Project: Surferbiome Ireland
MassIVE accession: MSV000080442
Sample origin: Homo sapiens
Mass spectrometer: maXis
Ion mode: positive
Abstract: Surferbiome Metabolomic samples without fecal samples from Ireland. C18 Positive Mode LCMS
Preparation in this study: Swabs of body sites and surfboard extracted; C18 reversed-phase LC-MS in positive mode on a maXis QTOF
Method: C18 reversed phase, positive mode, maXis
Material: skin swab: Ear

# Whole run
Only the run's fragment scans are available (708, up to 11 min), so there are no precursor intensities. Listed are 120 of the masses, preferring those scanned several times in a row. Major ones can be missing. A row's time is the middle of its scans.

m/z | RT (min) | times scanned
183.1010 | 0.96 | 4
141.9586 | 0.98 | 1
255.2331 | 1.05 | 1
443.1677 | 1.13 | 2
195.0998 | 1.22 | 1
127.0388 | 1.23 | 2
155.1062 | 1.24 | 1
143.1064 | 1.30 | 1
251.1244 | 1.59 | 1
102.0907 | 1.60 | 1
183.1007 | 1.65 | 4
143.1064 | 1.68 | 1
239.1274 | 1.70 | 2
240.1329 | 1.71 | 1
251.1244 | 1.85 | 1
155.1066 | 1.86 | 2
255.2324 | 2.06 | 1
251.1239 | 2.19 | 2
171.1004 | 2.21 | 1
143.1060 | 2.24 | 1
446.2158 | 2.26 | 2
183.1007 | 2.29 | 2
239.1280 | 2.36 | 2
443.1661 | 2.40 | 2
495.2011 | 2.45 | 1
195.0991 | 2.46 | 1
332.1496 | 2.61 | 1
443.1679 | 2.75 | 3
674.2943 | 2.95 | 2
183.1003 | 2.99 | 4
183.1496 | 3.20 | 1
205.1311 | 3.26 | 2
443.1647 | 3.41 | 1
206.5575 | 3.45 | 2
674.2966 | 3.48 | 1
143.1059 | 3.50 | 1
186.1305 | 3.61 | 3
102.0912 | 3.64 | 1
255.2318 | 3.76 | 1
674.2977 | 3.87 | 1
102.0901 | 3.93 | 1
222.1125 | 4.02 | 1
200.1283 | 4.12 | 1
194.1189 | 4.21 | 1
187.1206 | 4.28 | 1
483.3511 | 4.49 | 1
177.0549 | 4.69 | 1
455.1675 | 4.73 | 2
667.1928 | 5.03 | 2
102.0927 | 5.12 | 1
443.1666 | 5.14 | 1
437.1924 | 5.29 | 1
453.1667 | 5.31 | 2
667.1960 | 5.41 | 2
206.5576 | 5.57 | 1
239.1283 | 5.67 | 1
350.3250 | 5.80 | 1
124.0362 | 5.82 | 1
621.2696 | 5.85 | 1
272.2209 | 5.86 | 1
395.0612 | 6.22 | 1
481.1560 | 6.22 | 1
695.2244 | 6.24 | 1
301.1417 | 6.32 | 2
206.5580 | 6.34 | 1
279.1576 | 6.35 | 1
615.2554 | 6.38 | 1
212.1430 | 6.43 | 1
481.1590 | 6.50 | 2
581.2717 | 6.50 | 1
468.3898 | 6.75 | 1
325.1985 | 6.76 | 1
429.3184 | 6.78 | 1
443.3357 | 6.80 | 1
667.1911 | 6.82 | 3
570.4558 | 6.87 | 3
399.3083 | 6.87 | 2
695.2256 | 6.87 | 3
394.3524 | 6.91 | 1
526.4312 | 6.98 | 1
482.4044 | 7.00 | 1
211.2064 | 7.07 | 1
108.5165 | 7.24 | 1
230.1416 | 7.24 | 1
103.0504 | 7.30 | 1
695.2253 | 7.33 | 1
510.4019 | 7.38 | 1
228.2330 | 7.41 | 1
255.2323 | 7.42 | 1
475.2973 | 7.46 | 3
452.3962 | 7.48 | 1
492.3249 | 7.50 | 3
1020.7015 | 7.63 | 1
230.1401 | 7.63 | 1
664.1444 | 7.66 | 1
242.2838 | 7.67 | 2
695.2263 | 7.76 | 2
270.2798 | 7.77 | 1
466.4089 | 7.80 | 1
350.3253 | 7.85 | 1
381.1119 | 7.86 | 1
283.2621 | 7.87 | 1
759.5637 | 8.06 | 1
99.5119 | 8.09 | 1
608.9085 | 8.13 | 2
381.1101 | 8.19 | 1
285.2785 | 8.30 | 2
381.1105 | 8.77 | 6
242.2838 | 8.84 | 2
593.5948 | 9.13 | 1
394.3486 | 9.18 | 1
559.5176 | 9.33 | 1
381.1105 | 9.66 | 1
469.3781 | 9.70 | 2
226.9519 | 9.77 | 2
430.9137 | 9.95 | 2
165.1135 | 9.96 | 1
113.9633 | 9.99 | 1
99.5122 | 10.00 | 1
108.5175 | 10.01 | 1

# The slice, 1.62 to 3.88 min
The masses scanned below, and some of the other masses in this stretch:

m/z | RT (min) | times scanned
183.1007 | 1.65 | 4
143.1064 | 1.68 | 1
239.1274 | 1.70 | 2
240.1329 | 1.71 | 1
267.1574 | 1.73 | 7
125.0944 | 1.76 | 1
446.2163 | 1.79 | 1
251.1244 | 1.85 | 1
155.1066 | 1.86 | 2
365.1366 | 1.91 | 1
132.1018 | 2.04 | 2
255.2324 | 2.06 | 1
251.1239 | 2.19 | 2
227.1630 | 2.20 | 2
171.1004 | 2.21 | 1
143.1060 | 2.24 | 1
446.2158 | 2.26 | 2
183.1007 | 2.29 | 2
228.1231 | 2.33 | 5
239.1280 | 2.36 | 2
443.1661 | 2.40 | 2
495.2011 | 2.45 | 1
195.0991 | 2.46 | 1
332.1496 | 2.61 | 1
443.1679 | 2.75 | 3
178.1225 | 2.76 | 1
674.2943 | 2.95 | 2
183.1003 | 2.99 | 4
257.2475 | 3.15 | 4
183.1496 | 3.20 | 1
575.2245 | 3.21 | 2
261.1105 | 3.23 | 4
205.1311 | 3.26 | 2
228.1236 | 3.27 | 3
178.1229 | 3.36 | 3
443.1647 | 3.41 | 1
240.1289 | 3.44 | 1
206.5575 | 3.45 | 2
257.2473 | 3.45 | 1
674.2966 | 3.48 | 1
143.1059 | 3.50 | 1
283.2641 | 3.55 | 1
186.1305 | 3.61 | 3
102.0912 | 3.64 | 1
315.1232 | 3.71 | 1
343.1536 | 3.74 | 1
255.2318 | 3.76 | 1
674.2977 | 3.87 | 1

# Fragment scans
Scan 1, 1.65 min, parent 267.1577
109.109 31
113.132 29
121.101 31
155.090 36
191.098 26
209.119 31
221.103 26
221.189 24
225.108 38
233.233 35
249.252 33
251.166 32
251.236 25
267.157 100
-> By mass alone: 121.101 C9H13+, 113.132 C8H17+.

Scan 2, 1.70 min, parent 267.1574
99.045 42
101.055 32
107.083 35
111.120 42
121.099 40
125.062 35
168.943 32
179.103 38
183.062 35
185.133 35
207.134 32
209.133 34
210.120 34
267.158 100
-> Tentative composition C13H24NaO4+.

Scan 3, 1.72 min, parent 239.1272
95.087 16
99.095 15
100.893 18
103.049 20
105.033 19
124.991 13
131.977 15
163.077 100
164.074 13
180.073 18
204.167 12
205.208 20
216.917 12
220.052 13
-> Tentative composition C13H19O4+. A better scan would help confirm this. Much of the strong signal is not assigned to this ion.

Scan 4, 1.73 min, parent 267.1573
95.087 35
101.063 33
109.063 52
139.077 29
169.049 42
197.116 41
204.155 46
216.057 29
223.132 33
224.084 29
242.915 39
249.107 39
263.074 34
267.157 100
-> Tentative composition C13H24NaO4+. Much of the strong signal is not assigned to this ion.

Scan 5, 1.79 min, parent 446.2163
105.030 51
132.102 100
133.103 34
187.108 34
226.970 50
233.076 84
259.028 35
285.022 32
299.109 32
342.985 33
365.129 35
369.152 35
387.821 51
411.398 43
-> Unknown.

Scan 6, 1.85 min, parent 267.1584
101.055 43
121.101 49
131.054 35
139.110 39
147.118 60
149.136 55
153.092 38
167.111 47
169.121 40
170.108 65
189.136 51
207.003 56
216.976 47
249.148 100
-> Precursor loses H2O to 249.148. By mass alone: 153.092 C9H13O2+, 121.101 C9H13+.

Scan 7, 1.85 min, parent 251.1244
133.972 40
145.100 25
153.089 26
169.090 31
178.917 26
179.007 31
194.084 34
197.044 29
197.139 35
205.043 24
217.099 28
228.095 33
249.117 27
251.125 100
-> Tentative composition C12H20NaO4+. A better scan would help confirm this. Much of the strong signal is not assigned to this ion.

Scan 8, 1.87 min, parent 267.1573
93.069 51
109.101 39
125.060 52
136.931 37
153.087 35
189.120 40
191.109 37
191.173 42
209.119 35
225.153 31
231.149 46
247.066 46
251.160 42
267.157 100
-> Tentative composition C13H24NaO4+.

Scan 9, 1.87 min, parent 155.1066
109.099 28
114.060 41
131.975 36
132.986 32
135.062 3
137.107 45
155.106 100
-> Tentative composition C9H15O2+.

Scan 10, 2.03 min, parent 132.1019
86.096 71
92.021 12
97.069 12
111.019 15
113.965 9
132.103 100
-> C6H14NO2+; most likely C6H13NO2 as [M+H]+. No structure assigned. Confidence 0.92.
Annotated peaks: 86.096 C5H12N+ (CH2O2 lost); 132.103 C6H14NO2+ (precursor)
Candidates for C6H13NO2 [M+H]+, with the chance of each: Leucine, CC(C)CC(N)C(=O)O, p=0.11; Isoleucine, CCC(C)C(N)C(=O)O, p=0.05; other, p=0.84

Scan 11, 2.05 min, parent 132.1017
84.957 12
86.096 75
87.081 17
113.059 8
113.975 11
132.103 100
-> C6H14NO2+; most likely C6H13NO2 as [M+H]+. No structure assigned. Confidence 0.90. Class: Carboxylic acids and derivatives.
Annotated peaks: 86.096 C5H12N+ (CH2O2 lost); 87.081 C5H11O+ (CH3NO lost); 132.103 C6H14NO2+ (precursor)

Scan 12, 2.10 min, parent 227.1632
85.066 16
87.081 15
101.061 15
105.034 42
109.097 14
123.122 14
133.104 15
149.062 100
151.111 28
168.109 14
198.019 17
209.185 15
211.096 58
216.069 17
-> Tentative composition C13H23O3+. The call may need more than this one scan. Much of the strong signal is not assigned to this ion.

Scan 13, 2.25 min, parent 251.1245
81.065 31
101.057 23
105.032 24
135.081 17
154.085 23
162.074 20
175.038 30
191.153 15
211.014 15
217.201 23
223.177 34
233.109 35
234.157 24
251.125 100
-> Tentative composition C12H20NaO4+. A better scan would help confirm this. Much of the strong signal is not assigned to this ion.

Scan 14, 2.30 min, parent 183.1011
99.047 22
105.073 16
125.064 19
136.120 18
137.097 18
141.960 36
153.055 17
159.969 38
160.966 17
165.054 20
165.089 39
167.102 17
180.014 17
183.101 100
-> Tentative composition C10H15O3+. Much of the strong signal is not assigned to this ion.

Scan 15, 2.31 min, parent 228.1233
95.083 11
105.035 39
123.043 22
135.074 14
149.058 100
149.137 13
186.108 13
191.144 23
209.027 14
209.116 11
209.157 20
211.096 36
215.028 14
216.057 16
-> The ion is C11H18NO4+. Much of the strong signal is not assigned to this ion.

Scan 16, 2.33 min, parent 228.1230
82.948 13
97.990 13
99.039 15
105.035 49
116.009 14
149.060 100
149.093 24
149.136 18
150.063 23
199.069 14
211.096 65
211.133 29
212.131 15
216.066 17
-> Tentative composition C11H18NO4+. Much of the strong signal is not assigned to this ion.

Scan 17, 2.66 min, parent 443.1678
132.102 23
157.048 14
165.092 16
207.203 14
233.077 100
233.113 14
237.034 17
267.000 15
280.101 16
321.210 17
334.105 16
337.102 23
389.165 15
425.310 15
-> Tentative composition C22H28NaO8+.

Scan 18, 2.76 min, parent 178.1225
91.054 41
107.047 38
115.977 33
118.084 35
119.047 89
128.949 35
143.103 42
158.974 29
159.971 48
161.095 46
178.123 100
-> Tentative composition C11H16NO+. Much of the strong signal is not assigned to this ion.

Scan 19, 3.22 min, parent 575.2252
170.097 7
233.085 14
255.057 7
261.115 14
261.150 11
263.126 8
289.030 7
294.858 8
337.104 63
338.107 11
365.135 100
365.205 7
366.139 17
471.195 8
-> Ranked ion formulas (unconfirmed): C28H35N2O11+, score 0.08. By mass alone: 170.097 C12H12N+.

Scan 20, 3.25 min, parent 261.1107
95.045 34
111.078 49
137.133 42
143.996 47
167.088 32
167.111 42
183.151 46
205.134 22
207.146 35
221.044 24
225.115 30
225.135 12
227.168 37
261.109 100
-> Tentative composition C13H18NaO4+. Another ion of the same compound would help confirm this. Much of the strong signal is not assigned to this ion.

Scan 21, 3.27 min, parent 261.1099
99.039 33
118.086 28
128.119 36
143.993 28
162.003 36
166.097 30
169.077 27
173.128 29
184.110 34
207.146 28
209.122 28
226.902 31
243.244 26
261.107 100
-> By mass alone: 118.086 C5H12NO2+.

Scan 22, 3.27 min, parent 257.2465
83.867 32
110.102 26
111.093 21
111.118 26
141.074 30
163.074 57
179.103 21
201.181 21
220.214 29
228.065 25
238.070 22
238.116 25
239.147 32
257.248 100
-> Tentative composition C16H33O2+. A better scan would help confirm this. Much of the strong signal is not assigned to this ion.

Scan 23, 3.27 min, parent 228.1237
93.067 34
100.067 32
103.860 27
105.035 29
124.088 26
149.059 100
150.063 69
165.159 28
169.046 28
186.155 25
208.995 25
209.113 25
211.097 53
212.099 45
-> Tentative composition C11H18NO4+. Much of the strong signal is not assigned to this ion.

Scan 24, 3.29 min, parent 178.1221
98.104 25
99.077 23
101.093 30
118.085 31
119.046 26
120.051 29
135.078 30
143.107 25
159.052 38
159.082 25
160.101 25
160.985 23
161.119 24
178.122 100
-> Tentative composition C11H16NO+. A better scan would help confirm this. Much of the strong signal is not assigned to this ion.

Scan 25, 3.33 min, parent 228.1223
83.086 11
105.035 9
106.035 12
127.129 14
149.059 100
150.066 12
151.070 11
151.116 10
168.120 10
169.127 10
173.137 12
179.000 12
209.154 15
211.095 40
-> Tentative composition C11H18NO4+. A better scan would help confirm this.

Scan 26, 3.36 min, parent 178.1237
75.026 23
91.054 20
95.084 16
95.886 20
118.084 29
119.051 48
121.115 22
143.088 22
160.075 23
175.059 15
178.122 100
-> Tentative composition C11H16NO+. A better scan would help confirm this. Much of the strong signal is not assigned to this ion.

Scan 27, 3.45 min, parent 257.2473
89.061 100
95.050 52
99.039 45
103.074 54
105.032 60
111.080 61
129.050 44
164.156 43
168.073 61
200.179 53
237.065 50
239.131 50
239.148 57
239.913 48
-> Tentative composition C16H33O2+. Much of the strong signal is not assigned to this ion.

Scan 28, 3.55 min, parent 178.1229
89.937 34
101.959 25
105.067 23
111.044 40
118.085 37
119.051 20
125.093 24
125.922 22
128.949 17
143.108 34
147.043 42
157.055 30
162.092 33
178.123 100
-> C11H16NO+; most likely C11H15NO as [M+H]+. No structure assigned. Much of the strong signal is not assigned to this ion.

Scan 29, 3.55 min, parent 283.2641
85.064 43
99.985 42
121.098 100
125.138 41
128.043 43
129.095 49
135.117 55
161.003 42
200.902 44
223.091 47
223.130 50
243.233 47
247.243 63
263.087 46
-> Tentative composition C18H35O2+. Much of the strong signal is not assigned to this ion.

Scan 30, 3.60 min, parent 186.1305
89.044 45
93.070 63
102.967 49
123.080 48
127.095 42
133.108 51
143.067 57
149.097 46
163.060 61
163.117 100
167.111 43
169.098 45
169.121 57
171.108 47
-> Unassigned.

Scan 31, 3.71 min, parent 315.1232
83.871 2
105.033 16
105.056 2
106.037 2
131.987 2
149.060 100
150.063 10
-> C18H19O5+; most likely C18H18O5 as [M+H]+. No structure assigned. A better scan would help confirm this. Confidence 0.76.
Annotated peaks: 105.033 C7H5O+; 149.060 C9H9O2+
Candidates for C18H18O5 [M+H]+, with the chance of each: Diethylene glycol dibenzoate, O=C(OCCOCCOC(=O)c1ccccc1)c1ccccc1, p=0.17; other, p=0.83

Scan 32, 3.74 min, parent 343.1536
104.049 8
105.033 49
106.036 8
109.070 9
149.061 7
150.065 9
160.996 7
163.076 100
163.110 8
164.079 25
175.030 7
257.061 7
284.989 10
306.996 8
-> [M+H]+ of C20H22O5; best candidate, uncertain: Di(propylene glycol) dibenzoate, CC(COCC(C)OC(=O)c1ccccc1)OC(=O)c1ccccc1. Confidence 0.54. Class: Benzene and substituted derivatives.
Annotated peaks: 105.033 C7H5O+; 149.061 C9H9O2+; 163.076 C10H11O2+
Candidates for C20H22O5 [M+H]+, with the chance of each: Di(propylene glycol) dibenzoate, CC(COCC(C)OC(=O)c1ccccc1)OC(=O)c1ccccc1, p=0.54; 2-(2-benzoyloxypropoxy)propyl benzoate, CC(COC(=O)c1ccccc1)OCC(C)OC(=O)c1ccccc1, p=0.08; 3-(3-benzoyloxypropoxy)propyl benzoate, O=C(OCCCOCCCOC(=O)c1ccccc1)c1ccccc1, p=0.07; other, p=0.31

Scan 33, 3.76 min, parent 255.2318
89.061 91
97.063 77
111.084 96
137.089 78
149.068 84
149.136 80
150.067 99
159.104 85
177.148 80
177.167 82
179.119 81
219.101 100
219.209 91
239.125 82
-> Tentative composition C16H31O2+. Much of the strong signal is not assigned to this ion.

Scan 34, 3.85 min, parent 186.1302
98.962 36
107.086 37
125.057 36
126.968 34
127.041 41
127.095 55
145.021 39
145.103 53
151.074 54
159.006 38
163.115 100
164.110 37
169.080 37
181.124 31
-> No annotation.

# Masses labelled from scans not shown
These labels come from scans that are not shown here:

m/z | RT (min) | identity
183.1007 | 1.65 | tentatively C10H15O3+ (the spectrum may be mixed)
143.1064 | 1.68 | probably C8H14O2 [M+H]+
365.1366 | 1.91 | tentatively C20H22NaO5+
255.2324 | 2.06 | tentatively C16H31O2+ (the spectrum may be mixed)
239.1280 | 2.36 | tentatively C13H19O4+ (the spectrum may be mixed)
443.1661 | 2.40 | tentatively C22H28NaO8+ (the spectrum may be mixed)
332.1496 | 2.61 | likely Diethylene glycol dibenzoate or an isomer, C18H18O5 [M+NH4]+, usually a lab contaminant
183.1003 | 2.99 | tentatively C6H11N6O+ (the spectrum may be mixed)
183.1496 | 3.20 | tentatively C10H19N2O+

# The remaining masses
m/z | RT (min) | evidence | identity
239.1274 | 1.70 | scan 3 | tentatively C13H19O4+ (the spectrum may be mixed)
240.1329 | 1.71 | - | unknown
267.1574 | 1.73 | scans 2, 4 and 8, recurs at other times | tentatively C13H24NaO4+ (perhaps background, or a peak's tail)
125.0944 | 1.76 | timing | probably [M+H-H2O]+ of the molecule that gives 143.1064 (C8H14O2)
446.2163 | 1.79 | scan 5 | unknown
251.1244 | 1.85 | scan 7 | tentatively C12H20NaO4+ (the spectrum may be mixed)
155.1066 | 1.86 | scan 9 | tentatively C9H15O2+
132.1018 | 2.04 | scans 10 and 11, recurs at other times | probably C6H13NO2 [M+H]+ (perhaps background, or a peak's tail)
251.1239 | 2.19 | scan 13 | tentatively C12H20NaO4+ (the spectrum may be mixed)
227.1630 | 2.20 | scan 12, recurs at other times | tentatively C13H23O3+ (the spectrum may be mixed) (perhaps background, or a peak's tail)
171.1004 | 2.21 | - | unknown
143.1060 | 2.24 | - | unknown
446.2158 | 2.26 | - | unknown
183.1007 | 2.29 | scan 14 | tentatively C10H15O3+ (the spectrum may be mixed)
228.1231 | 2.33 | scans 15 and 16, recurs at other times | probably C11H18NO4+ (the spectrum may be mixed) (perhaps background, or a peak's tail)
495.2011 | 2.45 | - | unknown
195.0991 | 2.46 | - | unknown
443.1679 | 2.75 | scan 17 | tentatively C22H28NaO8+
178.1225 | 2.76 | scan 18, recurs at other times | tentatively C11H16NO+ (the spectrum may be mixed) (perhaps background, or a peak's tail)
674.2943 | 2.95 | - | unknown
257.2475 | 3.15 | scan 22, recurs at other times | tentatively C16H33O2+ (the spectrum may be mixed) (perhaps background, or a peak's tail)
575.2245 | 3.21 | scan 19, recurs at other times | unknown (perhaps background, or a peak's tail)
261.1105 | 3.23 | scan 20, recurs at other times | tentatively C13H18NaO4+ (the spectrum may be mixed) (perhaps background, or a peak's tail)
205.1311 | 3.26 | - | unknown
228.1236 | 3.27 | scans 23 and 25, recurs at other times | tentatively C11H18NO4+ (the spectrum may be mixed) (perhaps background, or a peak's tail)
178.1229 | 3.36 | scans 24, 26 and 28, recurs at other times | probably C11H15NO [M+H]+ (the spectrum may be mixed) (perhaps background, or a peak's tail)
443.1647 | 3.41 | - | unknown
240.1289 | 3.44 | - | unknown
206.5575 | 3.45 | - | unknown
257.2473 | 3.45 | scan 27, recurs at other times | tentatively C16H33O2+ (the spectrum may be mixed) (perhaps background, or a peak's tail)
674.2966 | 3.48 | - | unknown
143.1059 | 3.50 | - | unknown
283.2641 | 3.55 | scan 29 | tentatively C18H35O2+ (the spectrum may be mixed)
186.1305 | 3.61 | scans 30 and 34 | unknown
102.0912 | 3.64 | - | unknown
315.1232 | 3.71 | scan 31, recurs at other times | probably C18H18O5 [M+H]+ (perhaps background, or a peak's tail)
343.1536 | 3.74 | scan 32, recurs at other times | tentatively Di(propylene glycol) dibenzoate, C20H22O5 [M+H]+, usually a lab contaminant (perhaps background, or a peak's tail)
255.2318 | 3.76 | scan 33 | tentatively C16H31O2+ (the spectrum may be mixed)
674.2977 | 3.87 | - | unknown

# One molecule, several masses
- At 1.68 min, 2 masses probably come from one molecule, C8H14O2: 143.1064 [M+H]+ and 125.0944 [M+H-H2O]+.